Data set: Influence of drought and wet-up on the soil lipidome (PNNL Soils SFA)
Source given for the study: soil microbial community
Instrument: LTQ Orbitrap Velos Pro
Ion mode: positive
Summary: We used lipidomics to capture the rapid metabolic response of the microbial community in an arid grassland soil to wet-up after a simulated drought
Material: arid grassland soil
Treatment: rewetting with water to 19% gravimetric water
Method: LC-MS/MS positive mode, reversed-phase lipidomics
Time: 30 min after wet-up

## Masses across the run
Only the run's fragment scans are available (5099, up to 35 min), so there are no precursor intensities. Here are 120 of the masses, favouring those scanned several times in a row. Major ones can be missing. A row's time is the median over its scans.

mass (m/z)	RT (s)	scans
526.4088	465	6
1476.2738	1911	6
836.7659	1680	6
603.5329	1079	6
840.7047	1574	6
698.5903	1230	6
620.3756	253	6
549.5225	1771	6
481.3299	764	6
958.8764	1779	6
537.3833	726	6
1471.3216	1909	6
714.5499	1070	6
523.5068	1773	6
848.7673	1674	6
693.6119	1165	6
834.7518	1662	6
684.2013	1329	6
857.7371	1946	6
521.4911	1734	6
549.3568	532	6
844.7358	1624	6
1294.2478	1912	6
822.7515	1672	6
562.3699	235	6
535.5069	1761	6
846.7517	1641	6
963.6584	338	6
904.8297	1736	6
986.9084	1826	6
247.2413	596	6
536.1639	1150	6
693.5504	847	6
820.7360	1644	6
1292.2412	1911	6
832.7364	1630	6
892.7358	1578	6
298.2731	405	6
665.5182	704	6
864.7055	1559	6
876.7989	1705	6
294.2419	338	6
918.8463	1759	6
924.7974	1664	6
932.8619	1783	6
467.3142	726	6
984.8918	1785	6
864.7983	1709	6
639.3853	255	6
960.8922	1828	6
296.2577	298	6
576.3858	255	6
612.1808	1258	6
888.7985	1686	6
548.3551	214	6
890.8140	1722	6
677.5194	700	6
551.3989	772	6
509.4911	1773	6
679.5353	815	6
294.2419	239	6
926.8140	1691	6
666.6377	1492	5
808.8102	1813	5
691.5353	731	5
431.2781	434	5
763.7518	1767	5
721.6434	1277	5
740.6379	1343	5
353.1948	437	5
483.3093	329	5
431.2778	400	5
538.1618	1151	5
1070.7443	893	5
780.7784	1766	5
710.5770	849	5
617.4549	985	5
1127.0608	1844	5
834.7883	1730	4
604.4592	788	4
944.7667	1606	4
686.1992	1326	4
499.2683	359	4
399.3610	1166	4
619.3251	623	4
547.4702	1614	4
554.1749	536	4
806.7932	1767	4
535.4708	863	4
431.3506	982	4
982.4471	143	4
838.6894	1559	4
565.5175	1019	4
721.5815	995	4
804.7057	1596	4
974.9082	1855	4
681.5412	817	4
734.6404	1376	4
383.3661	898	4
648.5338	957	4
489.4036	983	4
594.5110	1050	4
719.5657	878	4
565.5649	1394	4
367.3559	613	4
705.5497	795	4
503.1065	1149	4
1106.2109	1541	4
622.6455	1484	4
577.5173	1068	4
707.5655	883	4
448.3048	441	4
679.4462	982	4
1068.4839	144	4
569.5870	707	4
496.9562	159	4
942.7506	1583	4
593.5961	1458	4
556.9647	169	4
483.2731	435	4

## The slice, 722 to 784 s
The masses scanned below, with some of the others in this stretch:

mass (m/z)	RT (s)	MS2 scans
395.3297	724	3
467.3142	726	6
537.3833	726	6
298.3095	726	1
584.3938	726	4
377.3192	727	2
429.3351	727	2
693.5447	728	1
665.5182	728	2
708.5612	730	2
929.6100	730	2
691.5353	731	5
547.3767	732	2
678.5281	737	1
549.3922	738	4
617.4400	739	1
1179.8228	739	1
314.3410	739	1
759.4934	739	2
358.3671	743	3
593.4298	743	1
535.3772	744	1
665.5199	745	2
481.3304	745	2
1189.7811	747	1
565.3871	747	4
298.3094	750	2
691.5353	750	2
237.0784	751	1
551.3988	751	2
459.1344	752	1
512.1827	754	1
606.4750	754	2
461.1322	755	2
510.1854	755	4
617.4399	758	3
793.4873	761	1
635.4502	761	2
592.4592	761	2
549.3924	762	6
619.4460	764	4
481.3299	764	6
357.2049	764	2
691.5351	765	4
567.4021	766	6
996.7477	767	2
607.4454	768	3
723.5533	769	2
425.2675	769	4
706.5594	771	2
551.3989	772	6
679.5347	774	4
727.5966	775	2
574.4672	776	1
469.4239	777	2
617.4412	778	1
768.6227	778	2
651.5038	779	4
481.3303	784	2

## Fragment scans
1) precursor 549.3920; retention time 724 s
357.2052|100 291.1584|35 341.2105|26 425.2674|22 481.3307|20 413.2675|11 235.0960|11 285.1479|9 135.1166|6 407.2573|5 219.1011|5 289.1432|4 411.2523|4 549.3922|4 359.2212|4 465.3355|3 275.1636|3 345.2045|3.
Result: Best ion formula, uncertain: C36H53O4+. Confidence 0.79. Likely class: Prenol lipids.
Peak formulas, by exact mass:
  135.1166 C10H15+
  219.1011 C13H15O3+
  235.0960 C13H15O4+
  285.1479 C18H21O3+
  289.1432 C17H21O4+
  291.1584 C17H23O4+
  341.2105 C22H29O3+
  357.2052 C22H29O4+
  407.2573 C27H35O3+
  411.2523 C26H35O4+
  413.2675 C26H37O4+
  425.2674 C27H37O4+
  481.3307 C31H45O4+
  549.3922 C36H53O4+ (precursor)

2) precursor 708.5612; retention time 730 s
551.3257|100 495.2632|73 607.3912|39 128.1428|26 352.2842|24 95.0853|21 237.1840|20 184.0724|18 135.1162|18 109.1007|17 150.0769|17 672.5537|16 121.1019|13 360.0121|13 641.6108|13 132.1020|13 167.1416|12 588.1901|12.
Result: Fragments with one fitting formula: 150.0769 C6H8N5+, 135.1162 C10H15+, 132.1020 C6H14NO2+, 128.1428 C8H18N+, 109.1007 C8H13+, 95.0853 C7H11+.

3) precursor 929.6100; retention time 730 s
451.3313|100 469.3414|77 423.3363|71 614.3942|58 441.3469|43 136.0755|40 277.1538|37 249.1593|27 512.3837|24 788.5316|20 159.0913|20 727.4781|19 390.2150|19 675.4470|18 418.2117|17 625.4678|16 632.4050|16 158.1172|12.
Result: Fragments with one fitting formula: 159.0913 C10H11N2+, 158.1172 C8H16NO2+, 136.0755 C8H10NO+. Possible markers: 159.0913 (tryptophan immonium), 136.0755 (tyrosine immonium).

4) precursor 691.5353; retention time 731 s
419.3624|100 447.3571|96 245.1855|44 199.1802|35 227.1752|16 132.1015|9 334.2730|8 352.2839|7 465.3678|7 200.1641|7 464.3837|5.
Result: Best ion formula, uncertain: C39H71N4O6+. Confidence 0.54.
Peak formulas, by exact mass:
  132.1015 C6H14NO2+
  199.1802 C11H23N2O+
  200.1641 C11H22NO2+
  227.1752 C12H23N2O2+
  245.1855 C12H25N2O3+
  334.2730 C21H36NO2+
  352.2839 C21H38NO3+
  419.3624 C26H47N2O2+
  447.3571 C27H47N2O3+
  464.3837 C27H50N3O3+
  465.3678 C27H49N2O4+

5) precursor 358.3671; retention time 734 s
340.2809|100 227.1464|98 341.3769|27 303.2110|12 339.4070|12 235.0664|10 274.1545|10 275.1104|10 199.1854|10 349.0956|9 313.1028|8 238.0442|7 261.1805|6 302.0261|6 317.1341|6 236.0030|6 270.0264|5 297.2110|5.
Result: Best ion formula, uncertain: C22H48NO2+.

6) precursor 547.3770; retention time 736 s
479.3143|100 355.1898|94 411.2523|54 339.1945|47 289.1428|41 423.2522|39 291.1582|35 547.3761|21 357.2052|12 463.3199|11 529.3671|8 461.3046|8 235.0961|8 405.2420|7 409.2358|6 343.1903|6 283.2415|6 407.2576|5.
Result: Best ion formula, uncertain: C36H51O4+. This ion alone may not settle the call. Confidence 0.74.
Peak formulas, by exact mass:
  235.0961 C13H15O4+
  283.2415 C21H31+
  289.1428 C17H21O4+
  291.1582 C17H23O4+
  339.1945 C22H27O3+
  343.1903 C21H27O4+
  355.1898 C22H27O4+
  357.2052 C22H29O4+
  405.2420 C27H33O3+
  407.2576 C27H35O3+
  409.2358 C26H33O4+
  411.2523 C26H35O4+
  423.2522 C27H35O4+
  461.3046 C31H41O3+
  463.3199 C31H43O3+
  479.3143 C31H43O4+
  529.3671 C36H49O3+
  547.3761 C36H51O4+ (precursor)

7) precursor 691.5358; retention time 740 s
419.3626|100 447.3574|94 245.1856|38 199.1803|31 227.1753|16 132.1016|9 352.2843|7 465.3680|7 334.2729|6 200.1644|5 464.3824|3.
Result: Best ion formula, uncertain: C39H71N4O6+. Confidence 0.54.
Peak formulas, by exact mass:
  132.1016 C6H14NO2+
  199.1803 C11H23N2O+
  200.1644 C11H22NO2+
  227.1753 C12H23N2O2+
  245.1856 C12H25N2O3+
  334.2729 C21H36NO2+
  352.2843 C21H38NO3+
  419.3626 C26H47N2O2+
  447.3574 C27H47N2O3+
  465.3680 C27H49N2O4+

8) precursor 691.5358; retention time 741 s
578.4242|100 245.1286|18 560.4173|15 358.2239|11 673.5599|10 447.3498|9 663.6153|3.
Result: Reads as inorganic or metal-containing ion. A better scan would help confirm this. Confidence 0.78.

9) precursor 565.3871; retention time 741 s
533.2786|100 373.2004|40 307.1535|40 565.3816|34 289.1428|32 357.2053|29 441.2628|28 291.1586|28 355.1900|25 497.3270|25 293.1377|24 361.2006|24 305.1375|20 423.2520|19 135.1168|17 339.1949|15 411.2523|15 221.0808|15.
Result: Ion C36H53O5+, likely [M+H]+ of C36H52O5; structure open. Confidence 0.77. Likely class: Prenol lipids.
Possible structures for C36H52O5 [M+H]+ (probability):
  0.10 CCC(C)C(=O)C12C(=O)C3=C(OC(C)(C)C4OC34)C(CC=C(C)C)(CC(CC=C(C)C)C1(C)CCC=C(C)C)C2=O (in silico)
  0.04 CCC(C)C(=O)C12C(=O)C3(CC=C(C)CCC=C(C)C)CC(C(C4OC4(C)C)C(CC=C(C)C)(C3=O)C1=O)C2(C)C
  0.86 other
Peak formulas, by exact mass:
  135.1168 C10H15+
  221.0808 C12H13O4+
  289.1428 C17H21O4+
  291.1586 C17H23O4+
  293.1377 C16H21O5+
  305.1375 C17H21O5+
  307.1535 C17H23O5+
  339.1949 C22H27O3+
  355.1900 C22H27O4+
  357.2053 C22H29O4+
  361.2006 C21H29O5+
  373.2004 C22H29O5+
  411.2523 C26H35O4+
  423.2520 C27H35O4+
  441.2628 C27H37O5+
  497.3270 C31H45O5+
  565.3816 C36H53O5+ (precursor)

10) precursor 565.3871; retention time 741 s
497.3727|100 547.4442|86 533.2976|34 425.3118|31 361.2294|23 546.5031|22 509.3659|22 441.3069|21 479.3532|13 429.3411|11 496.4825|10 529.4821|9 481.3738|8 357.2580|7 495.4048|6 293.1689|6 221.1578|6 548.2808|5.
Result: Best ion formula, uncertain: C36H53O5+. A better scan would help confirm this. Some main peaks are unassigned, so the spectrum may be mixed.

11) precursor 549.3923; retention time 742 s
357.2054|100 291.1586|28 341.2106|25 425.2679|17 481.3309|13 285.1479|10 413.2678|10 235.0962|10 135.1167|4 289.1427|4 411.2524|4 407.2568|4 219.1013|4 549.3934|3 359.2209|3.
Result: Best ion formula, uncertain: C36H53O4+. Confidence 0.79. Likely class: Prenol lipids.
Peak formulas, by exact mass:
  135.1167 C10H15+
  235.0962 C13H15O4+
  285.1479 C18H21O3+
  289.1427 C17H21O4+
  291.1586 C17H23O4+
  341.2106 C22H29O3+
  357.2054 C22H29O4+
  411.2524 C26H35O4+
  413.2678 C26H37O4+
  425.2679 C27H37O4+
  481.3309 C31H45O4+
  549.3934 C36H53O4+ (precursor)

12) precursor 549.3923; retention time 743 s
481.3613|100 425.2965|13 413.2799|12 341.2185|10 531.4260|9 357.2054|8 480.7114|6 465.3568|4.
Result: Best ion formula, uncertain: C36H53O4+. A better scan would help confirm this. Some main peaks are unassigned, so the spectrum may be mixed.

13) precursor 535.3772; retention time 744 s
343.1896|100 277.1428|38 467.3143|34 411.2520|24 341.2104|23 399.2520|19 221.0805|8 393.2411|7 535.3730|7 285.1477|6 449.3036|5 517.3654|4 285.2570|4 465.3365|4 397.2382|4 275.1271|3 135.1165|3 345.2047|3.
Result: Best ion formula, uncertain: C35H51O4+. Confidence 0.76. Likely class: Prenol lipids.
Peak formulas, by exact mass:
  221.0805 C12H13O4+
  277.1428 C16H21O4+
  285.1477 C18H21O3+
  341.2104 C22H29O3+
  343.1896 C21H27O4+
  393.2411 C26H33O3+
  399.2520 C25H35O4+
  411.2520 C26H35O4+
  449.3036 C30H41O3+
  467.3143 C30H43O4+
  517.3654 C35H49O3+
  535.3730 C35H51O4+ (precursor)

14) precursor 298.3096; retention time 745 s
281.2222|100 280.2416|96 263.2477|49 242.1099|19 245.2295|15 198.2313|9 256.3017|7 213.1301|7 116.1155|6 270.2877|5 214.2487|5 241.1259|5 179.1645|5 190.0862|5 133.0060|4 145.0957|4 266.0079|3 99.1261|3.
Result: Best ion formula, uncertain: C19H40NO+.

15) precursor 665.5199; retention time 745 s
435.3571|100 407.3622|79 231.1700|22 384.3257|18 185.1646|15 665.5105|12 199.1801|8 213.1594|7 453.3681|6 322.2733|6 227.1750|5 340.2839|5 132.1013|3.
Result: Ion C37H69N4O6+, likely [M+H]+ of C37H68N4O6; structure open. Confidence 0.86.
Peak formulas, by exact mass:
  185.1646 C10H21N2O+
  199.1801 C11H23N2O+
  213.1594 C11H21N2O2+
  227.1750 C12H23N2O2+
  231.1700 C11H23N2O3+
  322.2733 C20H36NO2+
  340.2839 C20H38NO3+
  384.3257 C26H42NO+
  407.3622 C25H47N2O2+
  435.3571 C26H47N2O3+
  453.3681 C26H49N2O4+

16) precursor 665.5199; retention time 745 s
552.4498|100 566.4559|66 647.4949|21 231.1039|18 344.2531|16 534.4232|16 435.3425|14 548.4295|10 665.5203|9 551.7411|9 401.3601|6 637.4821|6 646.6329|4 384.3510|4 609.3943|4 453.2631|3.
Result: Ion C37H69N4O6+, likely [M+H]+ of C37H68N4O6; structure open. A better scan would help confirm this. Confidence 0.80.
Peak formulas, by exact mass:
  231.1039 C17H13N+•
  344.2531 C17H34N3O4+
  435.3425 C22H47N2O6+
  534.4232 C31H56N3O4+
  548.4295 C33H58NO5+
  552.4498 C35H58N3O2+
  566.4559 C35H58N4O2+•
  665.5203 C37H69N4O6+ (precursor)

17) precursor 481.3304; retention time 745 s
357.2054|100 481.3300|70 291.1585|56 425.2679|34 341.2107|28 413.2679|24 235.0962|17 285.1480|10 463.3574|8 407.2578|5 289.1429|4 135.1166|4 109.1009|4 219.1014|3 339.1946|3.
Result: Best ion formula, uncertain: C31H45O4+. Confidence 0.88.
Peak formulas, by exact mass:
  235.0962 C13H15O4+
  285.1480 C18H21O3+
  289.1429 C17H21O4+
  291.1585 C17H23O4+
  341.2107 C22H29O3+
  357.2054 C22H29O4+
  407.2578 C27H35O3+
  413.2679 C26H37O4+
  425.2679 C27H37O4+
  481.3300 C31H45O4+ (precursor)

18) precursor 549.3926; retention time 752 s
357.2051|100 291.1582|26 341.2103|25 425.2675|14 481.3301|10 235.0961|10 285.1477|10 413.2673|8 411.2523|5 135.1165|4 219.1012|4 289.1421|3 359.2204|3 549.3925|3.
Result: Best ion formula, uncertain: C36H53O4+. Confidence 0.79. Likely class: Prenol lipids.
Peak formulas, by exact mass:
  135.1165 C10H15+
  235.0961 C13H15O4+
  285.1477 C18H21O3+
  291.1582 C17H23O4+
  341.2103 C22H29O3+
  357.2051 C22H29O4+
  411.2523 C26H35O4+
  413.2673 C26H37O4+
  425.2675 C27H37O4+
  481.3301 C31H45O4+
  549.3925 C36H53O4+ (precursor)

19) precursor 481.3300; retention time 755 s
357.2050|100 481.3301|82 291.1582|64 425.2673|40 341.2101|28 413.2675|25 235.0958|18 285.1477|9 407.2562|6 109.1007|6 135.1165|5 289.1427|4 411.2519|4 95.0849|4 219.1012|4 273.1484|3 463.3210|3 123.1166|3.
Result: Best ion formula, uncertain: C31H45O4+. Confidence 0.88.
Peak formulas, by exact mass:
  109.1007 C8H13+
  135.1165 C10H15+
  235.0958 C13H15O4+
  285.1477 C18H21O3+
  289.1427 C17H21O4+
  291.1582 C17H23O4+
  341.2101 C22H29O3+
  357.2050 C22H29O4+
  407.2562 C27H35O3+
  413.2675 C26H37O4+
  425.2673 C27H37O4+
  481.3301 C31H45O4+ (precursor)

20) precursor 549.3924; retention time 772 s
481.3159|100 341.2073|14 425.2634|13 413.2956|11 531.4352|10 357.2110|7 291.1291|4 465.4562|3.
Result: Best ion formula, uncertain: C36H53O4+. A better scan would help confirm this. Some main peaks are unassigned, so the spectrum may be mixed.

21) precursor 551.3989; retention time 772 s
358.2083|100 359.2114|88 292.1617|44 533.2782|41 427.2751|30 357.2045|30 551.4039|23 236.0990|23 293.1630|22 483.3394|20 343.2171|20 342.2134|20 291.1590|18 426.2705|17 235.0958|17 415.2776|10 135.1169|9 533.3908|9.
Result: Best ion formula, uncertain: C36H53O4+. The selected precursor is its M+2 isotope peak.

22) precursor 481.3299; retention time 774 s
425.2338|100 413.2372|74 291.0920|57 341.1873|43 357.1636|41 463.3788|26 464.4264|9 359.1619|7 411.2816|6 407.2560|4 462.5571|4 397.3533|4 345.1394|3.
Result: Best ion formula, uncertain: C31H45O4+. A better scan would help confirm this. Some main peaks are unassigned, so the spectrum may be mixed.

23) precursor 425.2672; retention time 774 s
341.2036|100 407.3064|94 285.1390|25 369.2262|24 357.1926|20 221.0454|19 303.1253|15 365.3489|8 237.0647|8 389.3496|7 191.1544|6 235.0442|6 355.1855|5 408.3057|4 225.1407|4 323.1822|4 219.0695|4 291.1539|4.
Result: Best ion formula, uncertain: C27H37O4+. A better scan would help confirm this. Some main peaks are unassigned, so the spectrum may be mixed.

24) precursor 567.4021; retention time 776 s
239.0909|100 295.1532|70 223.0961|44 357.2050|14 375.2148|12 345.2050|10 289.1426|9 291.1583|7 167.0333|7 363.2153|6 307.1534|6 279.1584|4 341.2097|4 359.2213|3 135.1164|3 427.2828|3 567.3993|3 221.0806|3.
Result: [M+H]+ of C36H54O5; a weak lead is Furoadhyperforin B, CCC(C)C(=O)C12C(=O)C3=C(OC(C(C)(C)O)C3)C(CC=C(C)C)(CC(CC=C(C)C)C1(C)CCC=C(C)C)C2=O or something close to it. Confidence 0.52. Likely class: Prenol lipids.
Peak formulas, by exact mass:
  167.0333 C8H7O4+
  223.0961 C12H15O4+
  239.0909 C12H15O5+
  279.1584 C16H23O4+
  289.1426 C17H21O4+
  291.1583 C17H23O4+
  295.1532 C16H23O5+
  307.1534 C17H23O5+
  345.2050 C21H29O4+
  357.2050 C22H29O4+
  363.2153 C21H31O5+
  375.2148 C22H31O5+
  567.3993 C36H55O5+ (precursor)

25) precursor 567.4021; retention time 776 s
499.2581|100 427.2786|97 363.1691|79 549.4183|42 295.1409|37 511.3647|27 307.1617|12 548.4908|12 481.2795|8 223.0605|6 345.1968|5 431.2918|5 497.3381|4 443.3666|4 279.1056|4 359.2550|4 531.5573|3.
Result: Best ion formula, uncertain: C36H55O5+. A better scan would help confirm this. Some main peaks are unassigned, so the spectrum may be mixed.

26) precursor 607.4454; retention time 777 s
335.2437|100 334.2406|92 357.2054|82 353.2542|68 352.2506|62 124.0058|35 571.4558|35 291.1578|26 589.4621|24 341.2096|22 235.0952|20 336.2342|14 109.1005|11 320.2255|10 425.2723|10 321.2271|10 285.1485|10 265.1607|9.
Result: Fragments with one fitting formula: 109.1005 C8H13+.

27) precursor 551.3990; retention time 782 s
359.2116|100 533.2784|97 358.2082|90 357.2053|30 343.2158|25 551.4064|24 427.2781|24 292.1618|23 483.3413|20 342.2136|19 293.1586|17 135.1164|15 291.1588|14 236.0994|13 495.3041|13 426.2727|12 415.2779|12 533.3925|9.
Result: Best ion formula, uncertain: C36H53O4+. The selected precursor is its M+2 isotope peak.

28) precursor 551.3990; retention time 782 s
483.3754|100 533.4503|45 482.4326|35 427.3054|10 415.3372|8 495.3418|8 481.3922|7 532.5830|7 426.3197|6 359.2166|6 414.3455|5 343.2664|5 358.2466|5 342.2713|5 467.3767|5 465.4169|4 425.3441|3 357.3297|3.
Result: Best ion formula, uncertain: C36H53O4+. The selected precursor is its M+2 isotope peak.

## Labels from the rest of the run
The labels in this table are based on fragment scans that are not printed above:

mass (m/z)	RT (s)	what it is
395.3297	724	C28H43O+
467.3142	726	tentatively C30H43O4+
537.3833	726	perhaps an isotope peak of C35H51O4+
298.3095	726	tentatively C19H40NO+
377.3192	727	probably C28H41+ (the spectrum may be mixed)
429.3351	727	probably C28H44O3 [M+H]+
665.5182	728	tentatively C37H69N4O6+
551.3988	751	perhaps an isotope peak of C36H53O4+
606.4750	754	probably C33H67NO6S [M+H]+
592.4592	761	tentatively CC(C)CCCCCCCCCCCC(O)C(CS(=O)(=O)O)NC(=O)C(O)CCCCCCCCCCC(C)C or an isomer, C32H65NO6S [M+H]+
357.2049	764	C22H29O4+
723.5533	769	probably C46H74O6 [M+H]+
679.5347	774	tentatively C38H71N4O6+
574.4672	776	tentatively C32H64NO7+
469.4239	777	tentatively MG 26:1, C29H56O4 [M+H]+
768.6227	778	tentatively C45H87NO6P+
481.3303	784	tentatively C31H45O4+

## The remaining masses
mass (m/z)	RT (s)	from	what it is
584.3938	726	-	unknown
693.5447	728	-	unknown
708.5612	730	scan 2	unknown
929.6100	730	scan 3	unknown
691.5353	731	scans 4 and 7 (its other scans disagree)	tentatively C39H71N4O6+
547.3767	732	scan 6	tentatively C36H51O4+
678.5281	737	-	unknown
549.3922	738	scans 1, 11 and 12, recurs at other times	tentatively C36H53O4+ (perhaps background, or a peak's tail)
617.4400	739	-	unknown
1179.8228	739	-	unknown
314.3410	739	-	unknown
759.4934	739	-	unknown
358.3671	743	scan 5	tentatively C22H48NO2+
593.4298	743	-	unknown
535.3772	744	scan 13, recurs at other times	tentatively C35H51O4+ (perhaps background, or a peak's tail)
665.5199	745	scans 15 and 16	probably C37H68N4O6 [M+H]+
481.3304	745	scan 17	tentatively C31H45O4+
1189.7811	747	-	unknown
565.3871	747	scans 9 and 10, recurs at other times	probably C36H52O5 [M+H]+ (perhaps background, or a peak's tail)
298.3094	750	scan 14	tentatively C19H40NO+
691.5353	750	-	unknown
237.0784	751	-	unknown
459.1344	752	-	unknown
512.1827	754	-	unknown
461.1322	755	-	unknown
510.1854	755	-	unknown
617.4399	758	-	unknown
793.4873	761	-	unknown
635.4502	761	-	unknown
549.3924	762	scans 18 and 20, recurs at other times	tentatively C36H53O4+ (perhaps background, or a peak's tail)
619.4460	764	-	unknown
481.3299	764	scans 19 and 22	tentatively C31H45O4+
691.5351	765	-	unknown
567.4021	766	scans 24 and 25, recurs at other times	tentatively Furoadhyperforin B or an isomer, C36H54O5 [M+H]+ (perhaps background, or a peak's tail)
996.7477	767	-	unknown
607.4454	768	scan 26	unknown
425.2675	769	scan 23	tentatively C27H37O4+ (the spectrum may be mixed)
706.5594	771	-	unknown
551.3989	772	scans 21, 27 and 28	perhaps an isotope peak of C36H53O4+
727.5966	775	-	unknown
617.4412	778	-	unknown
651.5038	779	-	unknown